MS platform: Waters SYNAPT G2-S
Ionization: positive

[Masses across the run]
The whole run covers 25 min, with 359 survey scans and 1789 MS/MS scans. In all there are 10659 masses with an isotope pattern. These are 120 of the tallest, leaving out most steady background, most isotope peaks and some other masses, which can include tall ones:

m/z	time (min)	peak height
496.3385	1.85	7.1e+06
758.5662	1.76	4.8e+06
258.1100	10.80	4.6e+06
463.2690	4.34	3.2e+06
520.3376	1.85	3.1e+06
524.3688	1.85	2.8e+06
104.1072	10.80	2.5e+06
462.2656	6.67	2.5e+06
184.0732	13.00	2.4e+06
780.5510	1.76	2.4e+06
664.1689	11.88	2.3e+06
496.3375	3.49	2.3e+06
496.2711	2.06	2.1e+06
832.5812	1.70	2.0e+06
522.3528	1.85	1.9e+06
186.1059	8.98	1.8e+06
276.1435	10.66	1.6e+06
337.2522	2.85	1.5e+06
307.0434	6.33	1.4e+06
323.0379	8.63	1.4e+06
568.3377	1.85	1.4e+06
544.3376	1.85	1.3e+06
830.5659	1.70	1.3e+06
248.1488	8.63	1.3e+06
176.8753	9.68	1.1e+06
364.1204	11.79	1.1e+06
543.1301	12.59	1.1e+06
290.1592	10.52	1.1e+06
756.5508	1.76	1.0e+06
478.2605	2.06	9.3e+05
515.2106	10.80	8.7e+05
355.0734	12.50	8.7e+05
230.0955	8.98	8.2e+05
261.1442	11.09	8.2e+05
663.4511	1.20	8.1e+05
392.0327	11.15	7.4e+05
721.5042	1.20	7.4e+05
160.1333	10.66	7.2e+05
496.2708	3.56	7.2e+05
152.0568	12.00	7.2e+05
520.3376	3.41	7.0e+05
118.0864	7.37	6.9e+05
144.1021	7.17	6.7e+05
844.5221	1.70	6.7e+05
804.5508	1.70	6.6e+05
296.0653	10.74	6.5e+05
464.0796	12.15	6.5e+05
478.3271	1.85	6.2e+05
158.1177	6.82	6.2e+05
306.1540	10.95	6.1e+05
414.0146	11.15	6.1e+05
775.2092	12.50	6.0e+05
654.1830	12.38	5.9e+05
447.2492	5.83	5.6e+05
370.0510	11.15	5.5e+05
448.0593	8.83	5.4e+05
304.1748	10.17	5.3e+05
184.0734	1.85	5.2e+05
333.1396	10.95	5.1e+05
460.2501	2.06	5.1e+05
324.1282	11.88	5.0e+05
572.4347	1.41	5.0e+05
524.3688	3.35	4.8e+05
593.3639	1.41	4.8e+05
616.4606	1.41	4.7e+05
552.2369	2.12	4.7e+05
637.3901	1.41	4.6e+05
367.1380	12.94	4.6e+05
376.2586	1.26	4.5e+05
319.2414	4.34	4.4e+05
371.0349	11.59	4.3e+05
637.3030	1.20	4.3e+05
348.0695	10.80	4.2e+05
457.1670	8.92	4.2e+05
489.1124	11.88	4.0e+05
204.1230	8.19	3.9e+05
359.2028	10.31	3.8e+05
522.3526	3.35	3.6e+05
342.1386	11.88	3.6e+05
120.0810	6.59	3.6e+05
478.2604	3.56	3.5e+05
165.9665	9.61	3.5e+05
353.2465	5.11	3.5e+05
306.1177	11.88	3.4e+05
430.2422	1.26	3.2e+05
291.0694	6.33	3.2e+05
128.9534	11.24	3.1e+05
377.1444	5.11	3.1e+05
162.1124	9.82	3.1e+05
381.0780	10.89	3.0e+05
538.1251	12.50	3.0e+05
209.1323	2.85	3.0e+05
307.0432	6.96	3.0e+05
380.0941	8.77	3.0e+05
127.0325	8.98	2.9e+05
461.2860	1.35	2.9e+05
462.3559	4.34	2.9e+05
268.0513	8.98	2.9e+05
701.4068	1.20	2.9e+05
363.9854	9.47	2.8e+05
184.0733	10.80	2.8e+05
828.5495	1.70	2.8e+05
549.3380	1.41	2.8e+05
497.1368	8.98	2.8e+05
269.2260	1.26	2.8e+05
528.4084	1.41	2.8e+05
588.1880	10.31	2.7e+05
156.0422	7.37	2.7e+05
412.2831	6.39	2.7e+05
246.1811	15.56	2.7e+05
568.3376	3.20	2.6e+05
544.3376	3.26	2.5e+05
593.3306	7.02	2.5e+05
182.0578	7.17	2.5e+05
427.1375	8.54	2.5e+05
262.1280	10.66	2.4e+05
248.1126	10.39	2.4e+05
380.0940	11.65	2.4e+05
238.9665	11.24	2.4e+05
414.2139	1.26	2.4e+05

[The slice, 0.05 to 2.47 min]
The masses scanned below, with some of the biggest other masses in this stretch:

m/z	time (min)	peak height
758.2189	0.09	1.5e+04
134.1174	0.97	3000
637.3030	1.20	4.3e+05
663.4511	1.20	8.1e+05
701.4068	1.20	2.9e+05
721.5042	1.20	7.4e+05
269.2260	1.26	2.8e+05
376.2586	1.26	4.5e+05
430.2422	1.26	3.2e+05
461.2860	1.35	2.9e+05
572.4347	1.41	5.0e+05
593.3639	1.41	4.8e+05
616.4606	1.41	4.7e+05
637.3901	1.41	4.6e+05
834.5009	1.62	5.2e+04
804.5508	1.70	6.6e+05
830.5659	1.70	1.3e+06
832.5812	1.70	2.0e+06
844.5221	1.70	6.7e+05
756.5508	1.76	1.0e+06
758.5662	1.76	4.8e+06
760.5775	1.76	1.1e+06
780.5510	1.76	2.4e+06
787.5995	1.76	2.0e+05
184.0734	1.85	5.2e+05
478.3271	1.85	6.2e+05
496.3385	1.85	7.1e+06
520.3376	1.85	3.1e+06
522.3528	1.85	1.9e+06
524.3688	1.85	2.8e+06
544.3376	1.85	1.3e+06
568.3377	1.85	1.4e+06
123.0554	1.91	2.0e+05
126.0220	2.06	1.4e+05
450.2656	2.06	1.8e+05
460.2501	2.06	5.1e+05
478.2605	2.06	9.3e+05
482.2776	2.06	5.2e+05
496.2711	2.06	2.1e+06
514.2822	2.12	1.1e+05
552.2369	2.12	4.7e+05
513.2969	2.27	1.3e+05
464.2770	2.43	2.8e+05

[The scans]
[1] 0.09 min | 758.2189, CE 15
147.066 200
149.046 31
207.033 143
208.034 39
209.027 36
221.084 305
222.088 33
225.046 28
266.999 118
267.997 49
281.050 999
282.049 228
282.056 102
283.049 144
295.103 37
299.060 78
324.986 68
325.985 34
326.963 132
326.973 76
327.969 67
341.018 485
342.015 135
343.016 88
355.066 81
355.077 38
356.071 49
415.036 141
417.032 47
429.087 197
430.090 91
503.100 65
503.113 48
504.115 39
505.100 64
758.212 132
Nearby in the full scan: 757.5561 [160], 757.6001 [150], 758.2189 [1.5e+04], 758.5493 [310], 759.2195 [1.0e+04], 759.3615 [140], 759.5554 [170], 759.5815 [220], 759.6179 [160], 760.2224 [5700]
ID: Reads as siloxane background ion. (p = 0.95)

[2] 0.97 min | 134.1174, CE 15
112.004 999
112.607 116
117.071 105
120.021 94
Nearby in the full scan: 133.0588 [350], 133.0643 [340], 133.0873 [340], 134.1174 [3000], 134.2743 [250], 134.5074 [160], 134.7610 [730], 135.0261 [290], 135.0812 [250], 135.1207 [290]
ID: Ion formula probably C6H16NO2+. Some main peaks are unassigned, so the spectrum may be mixed. The spectrum may be mixed.

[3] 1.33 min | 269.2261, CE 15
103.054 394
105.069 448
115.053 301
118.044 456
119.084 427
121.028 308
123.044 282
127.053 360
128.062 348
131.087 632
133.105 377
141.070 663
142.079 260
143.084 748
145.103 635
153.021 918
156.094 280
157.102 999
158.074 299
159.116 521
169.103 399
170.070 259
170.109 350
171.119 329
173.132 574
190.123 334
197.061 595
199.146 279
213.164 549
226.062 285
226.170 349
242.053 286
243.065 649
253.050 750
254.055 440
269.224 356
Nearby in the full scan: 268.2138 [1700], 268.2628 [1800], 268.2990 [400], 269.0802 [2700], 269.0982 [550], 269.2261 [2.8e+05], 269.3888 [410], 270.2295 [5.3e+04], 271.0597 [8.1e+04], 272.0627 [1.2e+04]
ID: Composition C20H29+; not identified further. A better scan would help confirm this. Some main peaks are unassigned, so the spectrum may be mixed.

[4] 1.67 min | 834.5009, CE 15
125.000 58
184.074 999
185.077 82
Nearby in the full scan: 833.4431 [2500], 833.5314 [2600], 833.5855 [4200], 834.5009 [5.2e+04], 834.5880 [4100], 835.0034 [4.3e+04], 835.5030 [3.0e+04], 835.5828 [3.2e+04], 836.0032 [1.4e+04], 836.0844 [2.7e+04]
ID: Ion formula probably C47H74NNaO8P+. The call may need more than this one scan. (p = 0.61) The spectrum may be mixed.

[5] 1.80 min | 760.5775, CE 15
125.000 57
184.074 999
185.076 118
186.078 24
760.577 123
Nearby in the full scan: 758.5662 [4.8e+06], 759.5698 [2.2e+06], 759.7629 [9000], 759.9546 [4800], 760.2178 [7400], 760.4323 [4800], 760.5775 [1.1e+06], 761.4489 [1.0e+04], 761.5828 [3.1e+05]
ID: Ion C42H83NO8P+, likely [M+H]+ of C42H82NO8P; structure open. (p = 0.84). Class: Glycerophospholipids. A better scan would help confirm this.
Peaks: 760.577 precursor; 184.074 C5H15NO4P+; 125.000 C2H6O4P+

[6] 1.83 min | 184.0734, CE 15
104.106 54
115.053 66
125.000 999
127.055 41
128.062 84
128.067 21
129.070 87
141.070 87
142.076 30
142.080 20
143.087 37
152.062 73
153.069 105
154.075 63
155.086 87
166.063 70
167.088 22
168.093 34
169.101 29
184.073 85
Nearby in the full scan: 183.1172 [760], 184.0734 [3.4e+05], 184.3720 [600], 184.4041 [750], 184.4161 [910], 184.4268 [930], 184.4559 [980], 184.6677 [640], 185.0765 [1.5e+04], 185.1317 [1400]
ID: Ion formula probably C5H15NO4P+. (p = 0.62). Class: Organonitrogen compounds. Possibly formed in the source.
Peaks: 184.073 precursor; 166.063 C5H13NO3P+ (loss of H2O); 125.000 C2H6O4P+ (loss of C3H9N)

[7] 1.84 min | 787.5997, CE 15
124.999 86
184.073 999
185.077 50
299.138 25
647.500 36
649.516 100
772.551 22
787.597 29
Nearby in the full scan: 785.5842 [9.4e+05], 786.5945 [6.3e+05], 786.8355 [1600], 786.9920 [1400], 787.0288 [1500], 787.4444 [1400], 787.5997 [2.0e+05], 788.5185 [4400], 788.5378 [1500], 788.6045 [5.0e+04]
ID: Composition C44H85NO8P+; not identified further. (p = 0.98) Class: Glycerophospholipids. The selected precursor is its M+1 isotope peak.

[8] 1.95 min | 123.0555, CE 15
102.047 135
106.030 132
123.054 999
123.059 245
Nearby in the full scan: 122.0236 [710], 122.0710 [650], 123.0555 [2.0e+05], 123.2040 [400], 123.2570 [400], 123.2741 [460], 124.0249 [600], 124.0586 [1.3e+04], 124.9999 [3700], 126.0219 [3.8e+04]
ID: Composition C6H7N2O+; not identified further. A better scan would help confirm this.

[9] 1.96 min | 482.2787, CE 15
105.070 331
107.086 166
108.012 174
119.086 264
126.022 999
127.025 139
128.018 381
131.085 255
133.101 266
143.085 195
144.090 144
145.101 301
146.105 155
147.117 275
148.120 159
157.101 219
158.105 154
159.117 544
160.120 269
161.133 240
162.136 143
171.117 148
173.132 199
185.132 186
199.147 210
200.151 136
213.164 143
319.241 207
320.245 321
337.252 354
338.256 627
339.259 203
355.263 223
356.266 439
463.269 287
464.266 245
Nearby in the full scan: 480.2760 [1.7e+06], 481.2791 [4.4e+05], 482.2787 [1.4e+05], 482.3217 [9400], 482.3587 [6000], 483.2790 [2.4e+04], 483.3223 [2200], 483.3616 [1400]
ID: Low-mass fragments fit 173.132 C13H17+, 171.117 C13H15+, 161.133 C12H17+, 159.117 C12H15+, 157.101 C12H13+, 147.117 C11H15+, 145.101 C11H13+, 143.085 C11H11+, 133.101 C10H13+, 131.085 C10H11+, 119.086 C9H11+, 107.086 C8H11+, 105.070 C8H9+.

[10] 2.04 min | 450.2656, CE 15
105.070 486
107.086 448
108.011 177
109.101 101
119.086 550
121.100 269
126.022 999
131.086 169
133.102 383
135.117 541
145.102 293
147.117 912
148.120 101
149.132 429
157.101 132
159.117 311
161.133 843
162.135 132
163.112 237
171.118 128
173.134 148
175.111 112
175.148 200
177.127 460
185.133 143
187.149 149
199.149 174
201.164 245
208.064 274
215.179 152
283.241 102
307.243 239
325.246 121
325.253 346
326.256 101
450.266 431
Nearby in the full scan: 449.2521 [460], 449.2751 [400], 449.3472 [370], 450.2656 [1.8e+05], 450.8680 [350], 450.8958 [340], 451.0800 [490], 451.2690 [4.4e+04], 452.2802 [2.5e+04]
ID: [M+H-2H2O]+ of C25H43NO6S; probably CC(CC(=O)NCCS(=O)(=O)O)C1CCC2C3C(O)CC4CC(O)CCC4(C)C3CCC12C or a near isomer. (p = 0.77). Class: Steroids and steroid derivatives.
Peaks: 450.266 precursor; 325.253 C23H33O+; 307.243 C23H31+; 283.241 C21H31+; 215.179 C16H23+; 208.064 C7H14NO4S+; 201.164 C15H21+; 199.149 C15H19+; 185.133 C14H17+; 177.127 C12H17O+; 175.148 C13H19+; 175.111 C12H15O+; 163.112 C11H15O+; 161.133 C12H17+; 159.117 C12H15+; 157.101 C12H13+; 149.132 C11H17+; 147.117 C11H15+; 145.102 C11H13+; 135.117 C10H15+; 133.102 C10H13+; 131.086 C10H11+; 126.022 C2H8NO3S+; 121.100 C9H13+; 119.086 C9H11+; 109.101 C8H13+; 108.011 C2H6NO2S+; 107.086 C8H11+; 105.070 C8H9+

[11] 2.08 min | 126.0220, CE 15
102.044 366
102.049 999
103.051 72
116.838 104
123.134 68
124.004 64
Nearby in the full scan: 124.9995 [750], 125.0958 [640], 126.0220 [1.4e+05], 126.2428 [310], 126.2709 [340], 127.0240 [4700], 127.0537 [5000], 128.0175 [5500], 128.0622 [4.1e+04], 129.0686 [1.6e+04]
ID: Appears at about the same time as scan 10, whose fragments include this mass, so it may be a piece broken off in the ion source. Going by this scan only: Composition C2H8NO3S+; not identified further. Possibly formed in the source. Some main peaks are unassigned, so the spectrum may be mixed.

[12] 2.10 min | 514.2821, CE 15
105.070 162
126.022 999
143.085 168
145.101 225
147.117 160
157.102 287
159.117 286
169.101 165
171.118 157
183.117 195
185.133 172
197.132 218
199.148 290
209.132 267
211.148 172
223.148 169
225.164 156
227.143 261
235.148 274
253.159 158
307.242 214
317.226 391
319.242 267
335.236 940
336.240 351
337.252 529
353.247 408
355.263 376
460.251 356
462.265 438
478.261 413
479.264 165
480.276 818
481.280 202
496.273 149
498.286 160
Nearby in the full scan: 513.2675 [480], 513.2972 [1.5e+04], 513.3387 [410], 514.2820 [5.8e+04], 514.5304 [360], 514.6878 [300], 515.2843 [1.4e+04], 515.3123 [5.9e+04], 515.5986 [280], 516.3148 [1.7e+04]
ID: Ion formula probably C26H44NO7S+. (p = 0.88). Class: Steroids and steroid derivatives.
Peaks: 496.273 C26H42NO6S+ (loss of H2O); 478.261 C26H40NO5S+ (loss of 2 H2O); 460.251 C26H38NO4S+ (loss of 3 H2O); 355.263 C24H35O2+; 353.247 C24H33O2+; 337.252 C24H33O+; 335.236 C24H31O+; 319.242 C24H31+; 317.226 C24H29+; 307.242 C23H31+; 253.159 C18H21O+; 235.148 C18H19+; 227.143 C16H19O+; 225.164 C17H21+; 223.148 C17H19+; 211.148 C16H19+; 209.132 C16H17+; 199.148 C15H19+; 197.132 C15H17+; 185.133 C14H17+; 183.117 C14H15+; 171.118 C13H15+; 169.101 C13H13+; 159.117 C12H15+; 157.102 C12H13+; 147.117 C11H15+; 145.101 C11H13+; 143.085 C11H11+; 126.022 C2H8NO3S+; 105.070 C8H9+

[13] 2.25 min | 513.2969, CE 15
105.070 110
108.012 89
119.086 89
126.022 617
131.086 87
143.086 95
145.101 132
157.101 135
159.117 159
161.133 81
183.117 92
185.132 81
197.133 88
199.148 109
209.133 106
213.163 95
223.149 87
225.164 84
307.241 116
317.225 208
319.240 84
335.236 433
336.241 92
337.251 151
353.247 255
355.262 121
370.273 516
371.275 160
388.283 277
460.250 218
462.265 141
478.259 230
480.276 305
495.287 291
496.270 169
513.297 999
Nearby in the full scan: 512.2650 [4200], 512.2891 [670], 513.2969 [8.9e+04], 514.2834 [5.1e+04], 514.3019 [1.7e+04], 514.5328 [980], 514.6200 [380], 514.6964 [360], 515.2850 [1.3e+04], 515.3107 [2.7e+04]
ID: Ion formula probably C26H45N2O6S+. (p = 0.54).
Structure candidates for C26H44N2O6S [M+H]+, most likely first: CC(CCC(=O)NCCS(=O)(=O)O)C1CCC2C3C(=NO)CC4CC(O)CCC4(C)C3CCC12C (in silico): 0.12; not listed: 0.88
Peaks: 513.297 precursor; 496.270 C26H42NO6S+ (loss of NH3); 495.287 C26H43N2O5S+ (loss of H2O); 460.250 C26H38NO4S+ (loss of 2 H2O + NH3); 388.283 C24H38NO3+; 370.273 C24H36NO2+; 355.262 C24H35O2+; 225.164 C17H21+; 213.163 C16H21+; 209.133 C16H17+; 199.148 C15H19+; 197.133 C15H17+; 185.132 C14H17+; 183.117 C14H15+; 161.133 C12H17+; 159.117 C12H15+; 157.101 C12H13+; 145.101 C11H13+; 143.086 C11H11+; 131.086 C10H11+; 126.022 C2H8NO3S+; 119.086 C9H11+; 108.012 C2H6NO2S+; 105.070 C8H9+

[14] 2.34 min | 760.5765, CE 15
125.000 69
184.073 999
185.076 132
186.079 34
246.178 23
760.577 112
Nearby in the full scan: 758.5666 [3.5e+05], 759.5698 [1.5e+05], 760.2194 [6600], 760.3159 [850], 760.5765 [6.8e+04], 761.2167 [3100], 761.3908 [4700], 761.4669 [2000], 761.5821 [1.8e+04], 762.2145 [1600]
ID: Likely the lipid PC 34:2 (C42H80NO8P, [M+H]+). The selected precursor is its M+2 isotope peak. (p = 0.87)

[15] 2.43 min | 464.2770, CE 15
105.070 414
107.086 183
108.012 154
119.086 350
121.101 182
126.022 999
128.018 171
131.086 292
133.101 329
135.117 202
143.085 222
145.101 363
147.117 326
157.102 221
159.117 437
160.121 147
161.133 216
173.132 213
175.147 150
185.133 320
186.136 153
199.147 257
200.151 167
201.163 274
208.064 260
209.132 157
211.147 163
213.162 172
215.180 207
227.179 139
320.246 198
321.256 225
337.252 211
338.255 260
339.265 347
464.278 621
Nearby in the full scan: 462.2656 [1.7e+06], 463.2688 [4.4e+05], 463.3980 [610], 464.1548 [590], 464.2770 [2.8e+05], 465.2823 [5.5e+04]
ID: Ranked ion formulas (unconfirmed): C22H43NO7P+, score 0.42. Low-mass fragments fit 173.132 C13H17+, 161.133 C12H17+, 159.117 C12H15+, 157.102 C12H13+, 147.117 C11H15+, 145.101 C11H13+, 143.085 C11H11+, 135.117 C10H15+, 133.101 C10H13+, 131.086 C10H11+, 121.101 C9H13+, 119.086 C9H11+, 107.086 C8H11+, 105.070 C8H9+.

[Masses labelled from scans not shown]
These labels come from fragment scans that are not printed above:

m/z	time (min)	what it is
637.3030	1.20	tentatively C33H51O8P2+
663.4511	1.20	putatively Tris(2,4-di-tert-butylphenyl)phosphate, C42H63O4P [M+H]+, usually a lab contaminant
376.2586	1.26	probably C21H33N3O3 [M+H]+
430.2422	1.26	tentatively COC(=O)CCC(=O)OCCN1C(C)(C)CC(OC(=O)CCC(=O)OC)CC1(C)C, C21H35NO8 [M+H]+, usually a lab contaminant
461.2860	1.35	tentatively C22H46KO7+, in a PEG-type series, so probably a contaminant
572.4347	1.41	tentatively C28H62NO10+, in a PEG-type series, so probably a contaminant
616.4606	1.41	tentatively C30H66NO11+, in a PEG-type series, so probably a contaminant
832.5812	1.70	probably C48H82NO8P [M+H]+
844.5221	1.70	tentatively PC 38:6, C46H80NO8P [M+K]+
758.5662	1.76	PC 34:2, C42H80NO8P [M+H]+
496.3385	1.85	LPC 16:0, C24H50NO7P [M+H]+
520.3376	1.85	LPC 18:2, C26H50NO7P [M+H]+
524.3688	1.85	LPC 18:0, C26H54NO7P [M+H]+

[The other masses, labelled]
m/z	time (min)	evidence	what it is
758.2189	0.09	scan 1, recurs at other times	probably a siloxane background ion (perhaps background, or a peak's tail)
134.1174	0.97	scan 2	tentatively C6H16NO2+ (the spectrum may be mixed)
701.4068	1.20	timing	probably [M+K]+ of the molecule that gives 663.4511 (putatively Tris(2,4-di-tert-butylphenyl)phosphate), usually a lab contaminant
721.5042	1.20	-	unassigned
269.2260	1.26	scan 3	probably C20H29+ (the spectrum may be mixed)
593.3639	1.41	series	likely an ethoxylated polymer, in a series 44.026 Da apart in neutral mass
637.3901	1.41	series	likely an ethoxylated polymer, in a series 44.026 Da apart in neutral mass
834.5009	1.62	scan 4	tentatively C47H74NNaO8P+ (the spectrum may be mixed), in a PEG-type series, so probably a contaminant
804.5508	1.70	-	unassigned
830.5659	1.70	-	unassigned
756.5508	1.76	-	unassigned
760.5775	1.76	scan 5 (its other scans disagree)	probably C42H82NO8P [M+H]+
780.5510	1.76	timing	probably [M+Na]+ of the molecule that gives 758.5662 (PC 34:2)
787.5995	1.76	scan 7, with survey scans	probably an isotope peak of 786.5945
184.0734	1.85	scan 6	tentatively C5H15NO4P+
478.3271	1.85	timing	probably [M+H-H2O]+ of the molecule that gives 496.3385 (LPC 16:0)
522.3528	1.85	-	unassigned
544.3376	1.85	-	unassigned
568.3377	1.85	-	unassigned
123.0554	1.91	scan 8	probably C6H7N2O+
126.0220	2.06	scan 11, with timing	C2H8NO3S+, probably an in-source fragment of the molecule that gives 450.2656 (C25H43NO6S)
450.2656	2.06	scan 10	likely CC(CC(=O)NCCS(=O)(=O)O)C1CCC2C3C(O)CC4CC(O)CCC4(C)C3CCC12C or an isomer, C25H43NO6S [M+H-2H2O]+
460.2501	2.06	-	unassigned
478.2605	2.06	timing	probably [M+H-2H2O]+ of the molecule that gives 514.2822 (tentatively C26H43NO7S)
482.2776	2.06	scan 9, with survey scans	probably an isotope peak of 480.2764
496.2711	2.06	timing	probably [M+H-H2O]+ of the molecule that gives 514.2822 (tentatively C26H43NO7S)
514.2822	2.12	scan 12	tentatively C26H44NO7S+, which with 552.2369, 496.2711 and 478.2605 fits [M+H]+ of C26H43NO7S
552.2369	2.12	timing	probably [M+K]+ of the molecule that gives 514.2822 (tentatively C26H43NO7S)
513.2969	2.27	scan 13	tentatively C26H45N2O6S+
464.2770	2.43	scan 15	unassigned

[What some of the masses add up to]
- At 1.20 min, 2 masses probably come from one molecule, putatively Tris(2,4-di-tert-butylphenyl)phosphate (C42H63O4P), usually a lab contaminant: 663.4511 [M+H]+ and 701.4068 [M+K]+.
- At 1.76 min, 2 masses probably come from one molecule, PC 34:2 (C42H80NO8P): 758.5662 [M+H]+ and 780.5510 [M+Na]+.
- At 1.85 min, 2 masses probably come from one molecule, LPC 16:0 (C24H50NO7P): 496.3385 [M+H]+ and 478.3271 [M+H-H2O]+.
- At 2.06 min, 2 masses probably come from one molecule, likely CC(CC(=O)NCCS(=O)(=O)O)C1CCC2C3C(O)CC4CC(O)CCC4(C)C3CCC12C or an isomer (C25H43NO6S): 450.2656 [M+H-2H2O]+ and 126.0220 fragment.
- At 2.12 min, 4 masses probably come from one molecule, C26H43NO7S: 514.2822 [M+H]+, 552.2369 [M+K]+, 496.2711 [M+H-H2O]+ and 478.2605 [M+H-2H2O]+.